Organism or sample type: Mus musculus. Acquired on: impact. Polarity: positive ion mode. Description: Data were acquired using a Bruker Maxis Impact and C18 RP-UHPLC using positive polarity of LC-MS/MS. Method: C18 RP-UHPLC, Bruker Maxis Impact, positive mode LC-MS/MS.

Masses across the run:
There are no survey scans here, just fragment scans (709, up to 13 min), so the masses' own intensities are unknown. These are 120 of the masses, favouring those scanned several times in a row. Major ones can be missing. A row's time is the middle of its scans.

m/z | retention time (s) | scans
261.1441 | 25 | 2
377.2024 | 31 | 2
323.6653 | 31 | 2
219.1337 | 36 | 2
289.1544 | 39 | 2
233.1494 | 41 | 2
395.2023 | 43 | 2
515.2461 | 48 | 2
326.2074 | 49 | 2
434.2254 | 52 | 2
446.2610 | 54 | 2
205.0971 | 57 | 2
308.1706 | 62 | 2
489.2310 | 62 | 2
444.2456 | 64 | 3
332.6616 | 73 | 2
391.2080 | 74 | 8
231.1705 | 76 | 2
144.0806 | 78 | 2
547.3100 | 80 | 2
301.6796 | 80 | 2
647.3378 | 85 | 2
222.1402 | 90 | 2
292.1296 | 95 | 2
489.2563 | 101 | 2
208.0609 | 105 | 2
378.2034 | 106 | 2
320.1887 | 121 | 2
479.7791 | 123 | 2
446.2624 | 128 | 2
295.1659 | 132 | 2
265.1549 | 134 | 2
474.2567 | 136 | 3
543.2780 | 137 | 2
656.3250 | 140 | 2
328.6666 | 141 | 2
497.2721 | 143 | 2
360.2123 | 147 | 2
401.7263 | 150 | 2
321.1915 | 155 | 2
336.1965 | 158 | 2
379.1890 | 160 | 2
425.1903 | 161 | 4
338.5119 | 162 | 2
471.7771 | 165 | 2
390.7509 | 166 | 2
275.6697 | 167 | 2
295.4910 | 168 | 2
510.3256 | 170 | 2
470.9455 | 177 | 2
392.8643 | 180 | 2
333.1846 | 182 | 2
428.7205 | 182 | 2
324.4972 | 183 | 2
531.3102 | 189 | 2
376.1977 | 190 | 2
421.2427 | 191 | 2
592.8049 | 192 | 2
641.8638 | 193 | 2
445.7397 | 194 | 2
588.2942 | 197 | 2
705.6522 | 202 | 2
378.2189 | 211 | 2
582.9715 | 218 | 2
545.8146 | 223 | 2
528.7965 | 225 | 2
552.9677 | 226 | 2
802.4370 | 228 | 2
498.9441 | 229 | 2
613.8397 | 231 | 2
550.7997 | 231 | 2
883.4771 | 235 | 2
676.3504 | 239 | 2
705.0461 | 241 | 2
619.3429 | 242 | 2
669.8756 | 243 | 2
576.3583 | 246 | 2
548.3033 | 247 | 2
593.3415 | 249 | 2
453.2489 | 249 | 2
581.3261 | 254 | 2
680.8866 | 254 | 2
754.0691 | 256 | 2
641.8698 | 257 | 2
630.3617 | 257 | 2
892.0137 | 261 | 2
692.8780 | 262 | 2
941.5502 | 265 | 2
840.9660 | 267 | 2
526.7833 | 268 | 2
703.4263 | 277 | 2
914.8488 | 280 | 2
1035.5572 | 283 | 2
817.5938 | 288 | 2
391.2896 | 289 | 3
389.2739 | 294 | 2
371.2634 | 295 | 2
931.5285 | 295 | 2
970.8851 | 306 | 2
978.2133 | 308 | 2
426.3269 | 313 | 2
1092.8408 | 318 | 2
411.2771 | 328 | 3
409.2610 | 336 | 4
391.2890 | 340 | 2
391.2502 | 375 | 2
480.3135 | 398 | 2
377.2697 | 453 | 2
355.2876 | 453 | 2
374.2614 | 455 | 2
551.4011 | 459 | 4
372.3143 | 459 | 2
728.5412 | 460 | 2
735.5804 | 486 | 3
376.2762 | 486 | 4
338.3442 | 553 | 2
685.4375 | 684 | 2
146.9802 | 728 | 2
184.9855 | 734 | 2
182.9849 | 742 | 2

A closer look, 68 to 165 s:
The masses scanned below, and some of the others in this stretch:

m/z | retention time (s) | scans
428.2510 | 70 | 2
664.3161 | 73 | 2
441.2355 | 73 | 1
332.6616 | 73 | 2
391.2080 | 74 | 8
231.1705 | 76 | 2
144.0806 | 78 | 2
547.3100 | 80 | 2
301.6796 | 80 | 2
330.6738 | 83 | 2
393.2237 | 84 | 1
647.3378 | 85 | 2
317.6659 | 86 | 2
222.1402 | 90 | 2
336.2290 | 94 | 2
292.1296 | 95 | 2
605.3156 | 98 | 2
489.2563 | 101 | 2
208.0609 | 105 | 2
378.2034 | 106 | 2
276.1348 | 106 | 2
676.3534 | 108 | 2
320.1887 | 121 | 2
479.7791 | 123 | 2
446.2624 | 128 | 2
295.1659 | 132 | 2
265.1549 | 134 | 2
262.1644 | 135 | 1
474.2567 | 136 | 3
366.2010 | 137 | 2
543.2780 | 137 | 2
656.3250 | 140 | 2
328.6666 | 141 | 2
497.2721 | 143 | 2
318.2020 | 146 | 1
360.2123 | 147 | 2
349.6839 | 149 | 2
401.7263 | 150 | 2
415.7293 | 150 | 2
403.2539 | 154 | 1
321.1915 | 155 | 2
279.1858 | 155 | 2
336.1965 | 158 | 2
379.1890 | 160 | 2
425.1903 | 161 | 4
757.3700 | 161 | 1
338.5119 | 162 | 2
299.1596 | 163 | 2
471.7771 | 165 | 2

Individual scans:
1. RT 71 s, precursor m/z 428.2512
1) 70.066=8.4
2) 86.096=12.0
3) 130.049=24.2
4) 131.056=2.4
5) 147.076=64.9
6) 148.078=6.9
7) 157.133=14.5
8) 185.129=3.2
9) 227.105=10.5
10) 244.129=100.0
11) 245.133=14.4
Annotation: Fragments: 244.129 C10H18N3O4+, 147.076 C5H11N2O3+. C19H34N5O6+; most likely C19H33N5O6 as [M+H]+. No structure assigned. Likely class: Polypeptides.
Candidates for C19H33N5O6 [M+H]+, with the chance of each:
CCC(C)C(NC(=O)C(C)N)C(=O)N1CCCC1C(=O)NC(CCC(N)=O)C(=O)O (in silico): 14%
CC(C)CC(NC(=O)C(C)N)C(=O)N1CCCC1C(=O)NC(CCC(N)=O)C(=O)O (in silico): 9%
none of these: 77%

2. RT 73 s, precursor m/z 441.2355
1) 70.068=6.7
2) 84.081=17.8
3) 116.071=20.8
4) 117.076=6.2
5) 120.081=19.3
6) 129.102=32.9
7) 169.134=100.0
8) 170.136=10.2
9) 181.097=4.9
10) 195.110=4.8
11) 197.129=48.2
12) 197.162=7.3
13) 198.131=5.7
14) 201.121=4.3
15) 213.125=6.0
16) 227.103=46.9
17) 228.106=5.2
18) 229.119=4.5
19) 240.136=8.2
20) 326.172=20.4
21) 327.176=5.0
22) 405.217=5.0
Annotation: Fragment formulas: 326.172 C15H24N3O5+, 227.103 C10H15N2O4+, 197.129 C10H17N2O2+, 169.134 C9H17N2O+, 116.071 C5H10NO2+, 84.081 C5H10N+. C20H33N4O7+; most likely C20H32N4O7 as [M+H]+. No structure assigned. Likely class: Polypeptides.
Candidates for C20H32N4O7 [M+H]+, with the chance of each:
CC(C)C(NC(=O)C1CCCN1)C(=O)NC(CCC(=O)O)C(=O)N1CCCC1C(=O)O (in silico): 22%
none of these: 78%

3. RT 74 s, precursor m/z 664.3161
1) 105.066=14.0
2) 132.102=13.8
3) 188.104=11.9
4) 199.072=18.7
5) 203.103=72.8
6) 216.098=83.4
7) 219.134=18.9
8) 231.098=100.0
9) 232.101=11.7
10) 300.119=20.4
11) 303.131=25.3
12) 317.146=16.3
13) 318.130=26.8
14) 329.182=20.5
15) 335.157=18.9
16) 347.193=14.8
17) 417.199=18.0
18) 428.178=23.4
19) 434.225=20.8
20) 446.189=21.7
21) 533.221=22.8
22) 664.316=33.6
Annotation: Fragments: 132.102 C6H14NO2+, 105.066 C3H9N2O2+. C26H46N7O13+; most likely C26H45N7O13 as [M+H]+. No structure assigned. Likely class: Carboxylic acids and derivatives.
Candidates for C26H45N7O13 [M+H]+, with the chance of each:
CC(C)CC(NC(=O)C(CO)NC(=O)C(CCC(N)=O)NC(=O)C(CO)NC(=O)C(CCC(=O)O)NC(=O)C(N)C(C)O)C(=O)O (in silico): 13%
none of these: 87%

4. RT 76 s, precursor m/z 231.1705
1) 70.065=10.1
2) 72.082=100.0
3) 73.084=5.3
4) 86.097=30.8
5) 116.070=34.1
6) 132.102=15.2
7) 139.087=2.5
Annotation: Assigned product ions: 116.070 C5H10NO2+, 86.097 C5H12N+, 72.082 C4H10N+. C11H23N2O3+; most likely C11H22N2O3 as [M+H]+. No structure assigned. Likely class: Carboxylic acids and derivatives.

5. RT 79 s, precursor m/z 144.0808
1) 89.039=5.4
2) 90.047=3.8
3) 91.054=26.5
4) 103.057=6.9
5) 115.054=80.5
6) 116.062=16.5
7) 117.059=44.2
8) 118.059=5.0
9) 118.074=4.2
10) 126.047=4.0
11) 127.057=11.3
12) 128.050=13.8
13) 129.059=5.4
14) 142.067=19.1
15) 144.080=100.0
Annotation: Peaks explained: 128.050 C9H6N+, 115.054 C9H7+, 91.054 C7H7+, 89.039 C7H5+. The ion is C10H10N+. Likely class: Indoles and derivatives.

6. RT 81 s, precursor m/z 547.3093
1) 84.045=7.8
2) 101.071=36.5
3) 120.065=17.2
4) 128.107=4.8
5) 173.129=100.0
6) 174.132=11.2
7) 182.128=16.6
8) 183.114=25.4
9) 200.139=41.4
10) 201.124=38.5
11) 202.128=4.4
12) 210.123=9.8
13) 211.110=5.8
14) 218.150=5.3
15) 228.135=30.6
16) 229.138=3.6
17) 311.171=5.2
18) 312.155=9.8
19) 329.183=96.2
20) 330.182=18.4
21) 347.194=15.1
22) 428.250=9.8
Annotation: C23H43N6O9+; most likely C23H42N6O9 as [M+H]+. No structure assigned. Likely class: Carboxylic acids and derivatives.
Candidates for C23H42N6O9 [M+H]+, with the chance of each:
CC(C)C(NC(=O)C(CCC(N)=O)NC(=O)C(NC(=O)C(N)C(C)O)C(C)C)C(=O)NC(C(=O)O)C(C)O (in silico): 18%
none of these: 82%

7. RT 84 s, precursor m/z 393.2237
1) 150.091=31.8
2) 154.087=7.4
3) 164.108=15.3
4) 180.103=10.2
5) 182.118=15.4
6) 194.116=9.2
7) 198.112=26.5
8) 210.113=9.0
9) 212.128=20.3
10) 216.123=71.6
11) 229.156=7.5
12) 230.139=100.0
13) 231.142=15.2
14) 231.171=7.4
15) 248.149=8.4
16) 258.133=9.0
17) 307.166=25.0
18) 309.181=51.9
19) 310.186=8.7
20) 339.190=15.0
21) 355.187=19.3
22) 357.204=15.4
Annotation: Fragment formulas: 230.139 C11H20NO4+, 216.123 C10H18NO4+. C17H33N2O8+; most likely C17H32N2O8 as [M+H]+. No structure assigned. Likely class: Carboxylic acids and derivatives.

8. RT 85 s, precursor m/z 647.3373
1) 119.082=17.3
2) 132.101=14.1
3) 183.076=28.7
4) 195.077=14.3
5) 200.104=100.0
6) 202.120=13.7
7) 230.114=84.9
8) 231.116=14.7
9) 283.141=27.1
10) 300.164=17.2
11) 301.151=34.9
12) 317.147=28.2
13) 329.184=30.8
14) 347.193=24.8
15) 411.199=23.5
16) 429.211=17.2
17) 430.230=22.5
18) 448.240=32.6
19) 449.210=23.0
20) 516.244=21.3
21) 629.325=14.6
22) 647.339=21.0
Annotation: Assigned ions: 200.104 C8H14N3O3+, 119.082 C4H11N2O2+. C26H47N8O11+; most likely C26H46N8O11 as [M+H]+. No structure assigned. Likely class: Carboxylic acids and derivatives.
Candidates for C26H46N8O11 [M+H]+, with the chance of each:
CC(C)CC(NC(=O)C(CO)NC(=O)C(CCC(N)=O)NC(=O)C(NC(=O)C(CCC(N)=O)NC(=O)C(C)N)C(C)O)C(=O)O (in silico): 19%
none of these: 81%

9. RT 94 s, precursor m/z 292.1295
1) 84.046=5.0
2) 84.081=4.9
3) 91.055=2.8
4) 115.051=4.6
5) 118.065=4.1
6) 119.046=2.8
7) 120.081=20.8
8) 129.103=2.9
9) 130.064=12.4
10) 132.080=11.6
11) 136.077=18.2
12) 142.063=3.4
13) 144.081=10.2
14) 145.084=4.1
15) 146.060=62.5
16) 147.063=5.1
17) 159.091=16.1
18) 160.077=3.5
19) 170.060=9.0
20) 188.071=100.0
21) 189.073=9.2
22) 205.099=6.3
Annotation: Assigned ions: 188.071 C11H10NO2+, 146.060 C9H8NO+, 136.077 C8H10NO+. The ion is C14H18N3O4+. Likely class: Carboxylic acids and derivatives.

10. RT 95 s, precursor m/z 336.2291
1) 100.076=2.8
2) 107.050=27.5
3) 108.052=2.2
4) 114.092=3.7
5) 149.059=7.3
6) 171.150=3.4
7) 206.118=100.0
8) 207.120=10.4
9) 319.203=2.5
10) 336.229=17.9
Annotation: Assigned ions: 206.118 C12H16NO2+, 149.059 C9H9O2+, 107.050 C7H7O+. C18H30N3O3+; most likely C18H29N3O3 as [M+H]+. No structure assigned. Likely class: Phenols.
Candidates for C18H29N3O3 [M+H]+, with the chance of each:
CC(=O)NCCCCNCCCNC(=O)CCc1ccc(O)cc1 (in silico): 22%
none of these: 78%

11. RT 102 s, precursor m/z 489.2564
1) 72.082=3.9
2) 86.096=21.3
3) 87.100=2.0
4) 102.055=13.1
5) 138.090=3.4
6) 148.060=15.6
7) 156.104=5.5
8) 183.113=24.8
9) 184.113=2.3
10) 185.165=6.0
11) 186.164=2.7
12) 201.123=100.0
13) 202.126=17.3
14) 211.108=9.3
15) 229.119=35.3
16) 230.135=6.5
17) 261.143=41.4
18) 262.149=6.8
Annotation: Assigned product ions: 261.143 C11H21N2O5+, 229.119 C10H17N2O4+, 201.123 C9H17N2O3+. The ion is C21H37N4O9+. Likely class: Polypeptides.

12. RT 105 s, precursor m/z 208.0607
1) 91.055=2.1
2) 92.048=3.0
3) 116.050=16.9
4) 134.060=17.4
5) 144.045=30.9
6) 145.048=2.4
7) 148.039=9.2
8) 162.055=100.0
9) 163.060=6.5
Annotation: Peaks explained: 162.055 C9H8NO2+, 144.045 C9H6NO+. C10H10NO4+; most likely C10H9NO4 as [M+H]+. No structure assigned. Likely class: Indoles and derivatives.
Candidates for C10H9NO4 [M+H]+, with the chance of each:
2-(7-hydroxy-2-oxo-1,3-dihydroindol-3-yl)acetic acid, O=C(O)CC1C(=O)Nc2c(O)cccc21: 14%
2-(6-hydroxy-2-oxo-1,3-dihydroindol-3-yl)acetic acid, O=C(O)CC1C(=O)Nc2cc(O)ccc21: 5%
2-(5-hydroxy-2-oxo-1,3-dihydroindol-3-yl)acetic acid, O=C(O)CC1C(=O)Nc2ccc(O)cc21 (in silico): 3%
none of these: 78%

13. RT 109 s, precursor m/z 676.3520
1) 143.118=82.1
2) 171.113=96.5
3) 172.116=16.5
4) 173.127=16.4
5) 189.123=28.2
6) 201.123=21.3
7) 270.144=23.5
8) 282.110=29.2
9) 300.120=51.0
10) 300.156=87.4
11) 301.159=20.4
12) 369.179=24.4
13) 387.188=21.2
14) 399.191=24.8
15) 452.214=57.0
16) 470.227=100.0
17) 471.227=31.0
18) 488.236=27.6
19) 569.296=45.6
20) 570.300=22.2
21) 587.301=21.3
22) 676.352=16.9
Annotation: C28H50N7O12+; most likely C28H49N7O12 as [M+H]+. No structure assigned. Likely class: Carboxylic acids and derivatives.

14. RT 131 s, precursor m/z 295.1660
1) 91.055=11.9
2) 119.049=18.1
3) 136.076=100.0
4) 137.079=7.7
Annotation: Characteristic ions: 136.076 tyrosine immonium. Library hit: H-Tyr-Leu-OH; C15H22N2O4; [M+H]+; C(C)(C)CC(NC(=O)C(N)Cc1ccc(O)cc1)C(=O)O. The spectrum does not separate it from H-Tyr-Ile-OH (CCC(C)C(NC(=O)C(N)Cc1ccc(O)cc1)C(=O)O). Compound class: Organic acids and derivatives > Carboxylic acids and derivatives.

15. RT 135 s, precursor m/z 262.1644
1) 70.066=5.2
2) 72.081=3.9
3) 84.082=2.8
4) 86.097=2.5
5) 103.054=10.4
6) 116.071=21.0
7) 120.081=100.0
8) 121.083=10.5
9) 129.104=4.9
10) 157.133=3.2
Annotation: By mass alone: 116.071 C5H10NO2+, 70.066 C4H8N+. Ranked ion formulas (unconfirmed): C12H24NO5+ 0.53; C16H24NS+ 0.08.

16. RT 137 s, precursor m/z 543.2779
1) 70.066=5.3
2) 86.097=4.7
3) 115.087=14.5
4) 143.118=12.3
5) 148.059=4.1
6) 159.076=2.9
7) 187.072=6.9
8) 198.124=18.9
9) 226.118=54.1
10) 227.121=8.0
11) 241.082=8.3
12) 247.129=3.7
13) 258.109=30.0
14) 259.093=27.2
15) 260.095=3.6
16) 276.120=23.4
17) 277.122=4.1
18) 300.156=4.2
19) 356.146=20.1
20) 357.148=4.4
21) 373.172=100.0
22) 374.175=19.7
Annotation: Fragments: 276.120 C10H18N3O6+, 258.109 C10H16N3O5+, 226.118 C10H16N3O3+, 198.124 C9H16N3O2+, 143.118 C7H15N2O+, 115.087 C5H11N2O+. C23H39N6O9+; most likely C23H38N6O9 as [M+H]+. No structure assigned.
Candidates for C23H38N6O9 [M+H]+, with the chance of each:
CCC(C)C(NC(=O)CN)C(=O)N1CCCC1C(=O)NC(CCC(N)=O)C(=O)NC(CCC(=O)O)C(=O)O (in silico): 12%
CC(C)CC(NC(=O)CN)C(=O)N1CCCC1C(=O)NC(CCC(N)=O)C(=O)NC(CCC(=O)O)C(=O)O (in silico): 9%
none of these: 79%

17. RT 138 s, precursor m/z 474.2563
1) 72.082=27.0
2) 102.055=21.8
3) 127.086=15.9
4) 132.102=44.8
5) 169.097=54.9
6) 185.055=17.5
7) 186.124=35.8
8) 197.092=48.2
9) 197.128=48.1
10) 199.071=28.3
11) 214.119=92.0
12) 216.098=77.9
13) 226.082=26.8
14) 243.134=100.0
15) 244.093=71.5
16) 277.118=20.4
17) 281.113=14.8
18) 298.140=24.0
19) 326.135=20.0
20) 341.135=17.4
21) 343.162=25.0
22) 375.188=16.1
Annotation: Fragment formulas: 243.134 C11H19N2O4+, 214.119 C9H16N3O3+. C20H36N5O8+; most likely C20H35N5O8 as [M+H]+. No structure assigned.
Candidates for C20H35N5O8 [M+H]+, with the chance of each:
CC(C)CC(NC(=O)C(CCC(=O)O)NC(=O)C(CC(N)=O)NC(=O)C(N)C(C)C)C(=O)O (in silico): 11%
CCC(C)C(NC(=O)C(CCC(=O)O)NC(=O)C(CC(N)=O)NC(=O)C(N)C(C)C)C(=O)O (in silico): 4%
none of these: 85%

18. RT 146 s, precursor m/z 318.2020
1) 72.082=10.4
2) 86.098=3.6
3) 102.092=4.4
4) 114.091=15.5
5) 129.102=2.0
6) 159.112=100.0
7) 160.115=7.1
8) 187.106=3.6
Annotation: Assigned product ions: 159.112 C7H15N2O2+, 114.091 C6H12NO+, 72.082 C4H10N+. C14H28N3O5+; most likely C14H27N3O5 as [M+H]+. No structure assigned. Likely class: Carboxylic acids and derivatives.
Candidates for C14H27N3O5 [M+H]+, with the chance of each:
Ser-Val-Leu, CC(C)CC(NC(=O)C(NC(=O)C(N)CO)C(C)C)C(=O)O: 14%
Ser-Val-Ile, CCC(C)C(NC(=O)C(NC(=O)C(N)CO)C(C)C)C(=O)O: 7%
none of these: 79%

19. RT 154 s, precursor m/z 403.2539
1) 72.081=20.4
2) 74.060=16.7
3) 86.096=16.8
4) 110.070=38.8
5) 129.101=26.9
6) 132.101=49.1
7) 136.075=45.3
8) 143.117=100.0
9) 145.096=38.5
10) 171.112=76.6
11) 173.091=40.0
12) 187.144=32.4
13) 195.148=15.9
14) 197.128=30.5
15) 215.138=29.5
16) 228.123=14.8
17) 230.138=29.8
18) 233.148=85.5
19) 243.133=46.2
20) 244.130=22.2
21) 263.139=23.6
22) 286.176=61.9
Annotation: Assigned product ions: 286.176 C13H24N3O4+, 233.148 C10H21N2O4+, 171.112 C8H15N2O2+, 143.117 C7H15N2O+, 136.075 C8H10NO+, 132.101 C6H14NO2+. C18H35N4O6+; most likely C18H34N4O6 as [M+H]+. No structure assigned.

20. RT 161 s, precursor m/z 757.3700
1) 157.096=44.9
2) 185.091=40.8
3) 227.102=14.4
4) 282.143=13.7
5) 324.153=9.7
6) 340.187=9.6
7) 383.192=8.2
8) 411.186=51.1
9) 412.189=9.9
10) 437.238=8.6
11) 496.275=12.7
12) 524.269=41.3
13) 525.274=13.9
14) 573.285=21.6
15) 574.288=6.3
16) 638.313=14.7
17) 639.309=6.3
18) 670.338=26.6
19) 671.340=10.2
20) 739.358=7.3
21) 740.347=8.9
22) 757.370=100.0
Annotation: Fragments: 740.347 C32H50N7O13+, 739.358 C32H51N8O12+, 638.313 C28H44N7O10+. C32H53N8O13+; most likely C32H52N8O13 as [M+H]+. No structure assigned. Likely class: Polypeptides.

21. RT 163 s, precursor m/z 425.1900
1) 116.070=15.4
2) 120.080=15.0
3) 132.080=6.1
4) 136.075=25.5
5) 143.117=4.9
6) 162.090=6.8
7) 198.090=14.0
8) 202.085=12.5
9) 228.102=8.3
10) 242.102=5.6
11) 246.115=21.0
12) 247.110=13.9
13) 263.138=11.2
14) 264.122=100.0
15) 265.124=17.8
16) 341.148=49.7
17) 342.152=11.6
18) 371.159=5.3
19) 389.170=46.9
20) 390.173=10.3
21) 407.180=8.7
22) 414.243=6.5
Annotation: Fragments: 389.170 C20H25N2O6+, 341.148 C19H21N2O4+, 264.122 C14H18NO4+, 136.075 C8H10NO+. C20H29N2O8+; most likely C20H28N2O8 as [M+H]+. No structure assigned. Likely class: Carboxylic acids and derivatives.
Candidates for C20H28N2O8 [M+H]+, with the chance of each:
O=C(CNC(Cc1ccccc1)C(=O)N1CCCC1C(=O)O)C(O)C(O)C(O)CO (in silico): 19%
O=C(O)C1CCCN1C(=O)C(Cc1ccccc1)NCC1(O)OC(CO)C(O)C1O (in silico): 4%
none of these: 77%

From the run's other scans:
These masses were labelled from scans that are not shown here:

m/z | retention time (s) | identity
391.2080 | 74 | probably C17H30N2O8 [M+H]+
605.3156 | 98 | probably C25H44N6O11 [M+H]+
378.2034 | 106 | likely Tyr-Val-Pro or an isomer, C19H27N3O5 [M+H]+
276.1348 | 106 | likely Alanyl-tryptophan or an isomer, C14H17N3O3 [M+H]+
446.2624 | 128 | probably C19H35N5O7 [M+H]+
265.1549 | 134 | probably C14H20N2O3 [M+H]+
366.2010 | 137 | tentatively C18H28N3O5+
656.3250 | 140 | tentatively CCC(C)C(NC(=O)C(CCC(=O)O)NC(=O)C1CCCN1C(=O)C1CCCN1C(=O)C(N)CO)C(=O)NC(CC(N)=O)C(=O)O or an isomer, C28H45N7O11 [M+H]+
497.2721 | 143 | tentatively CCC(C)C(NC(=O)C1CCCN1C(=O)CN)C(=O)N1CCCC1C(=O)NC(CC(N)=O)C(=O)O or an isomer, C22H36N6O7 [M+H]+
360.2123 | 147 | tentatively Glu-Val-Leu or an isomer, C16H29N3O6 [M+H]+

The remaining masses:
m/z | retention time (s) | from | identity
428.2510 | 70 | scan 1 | probably C19H33N5O6 [M+H]+
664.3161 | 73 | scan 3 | probably C26H45N7O13 [M+H]+
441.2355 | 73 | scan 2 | probably C20H32N4O7 [M+H]+
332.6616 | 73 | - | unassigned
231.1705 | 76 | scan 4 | probably C11H22N2O3 [M+H]+
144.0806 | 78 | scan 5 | C10H10N+
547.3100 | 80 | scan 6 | probably C23H42N6O9 [M+H]+
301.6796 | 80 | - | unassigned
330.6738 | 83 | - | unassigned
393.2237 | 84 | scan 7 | probably C17H32N2O8 [M+H]+
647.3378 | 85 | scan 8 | probably C26H46N8O11 [M+H]+
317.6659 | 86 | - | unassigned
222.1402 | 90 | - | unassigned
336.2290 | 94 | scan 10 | probably C18H29N3O3 [M+H]+
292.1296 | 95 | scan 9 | C14H18N3O4+
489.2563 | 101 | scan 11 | C21H37N4O9+
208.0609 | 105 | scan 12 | probably C10H9NO4 [M+H]+
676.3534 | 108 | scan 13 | probably C28H49N7O12 [M+H]+
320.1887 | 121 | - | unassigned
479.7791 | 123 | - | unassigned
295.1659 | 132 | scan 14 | putatively H-Tyr-Leu-OH or an isomer, C15H22N2O4 [M+H]+
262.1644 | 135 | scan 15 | unassigned
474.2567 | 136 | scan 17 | probably C20H35N5O8 [M+H]+
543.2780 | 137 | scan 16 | probably C23H38N6O9 [M+H]+
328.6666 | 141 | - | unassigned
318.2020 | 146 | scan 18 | probably C14H27N3O5 [M+H]+
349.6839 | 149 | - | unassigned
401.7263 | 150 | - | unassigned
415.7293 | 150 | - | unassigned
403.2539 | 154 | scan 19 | probably C18H34N4O6 [M+H]+
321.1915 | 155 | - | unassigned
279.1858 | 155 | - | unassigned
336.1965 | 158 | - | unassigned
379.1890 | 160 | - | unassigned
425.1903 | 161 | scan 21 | probably C20H28N2O8 [M+H]+
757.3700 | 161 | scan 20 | probably C32H52N8O13 [M+H]+
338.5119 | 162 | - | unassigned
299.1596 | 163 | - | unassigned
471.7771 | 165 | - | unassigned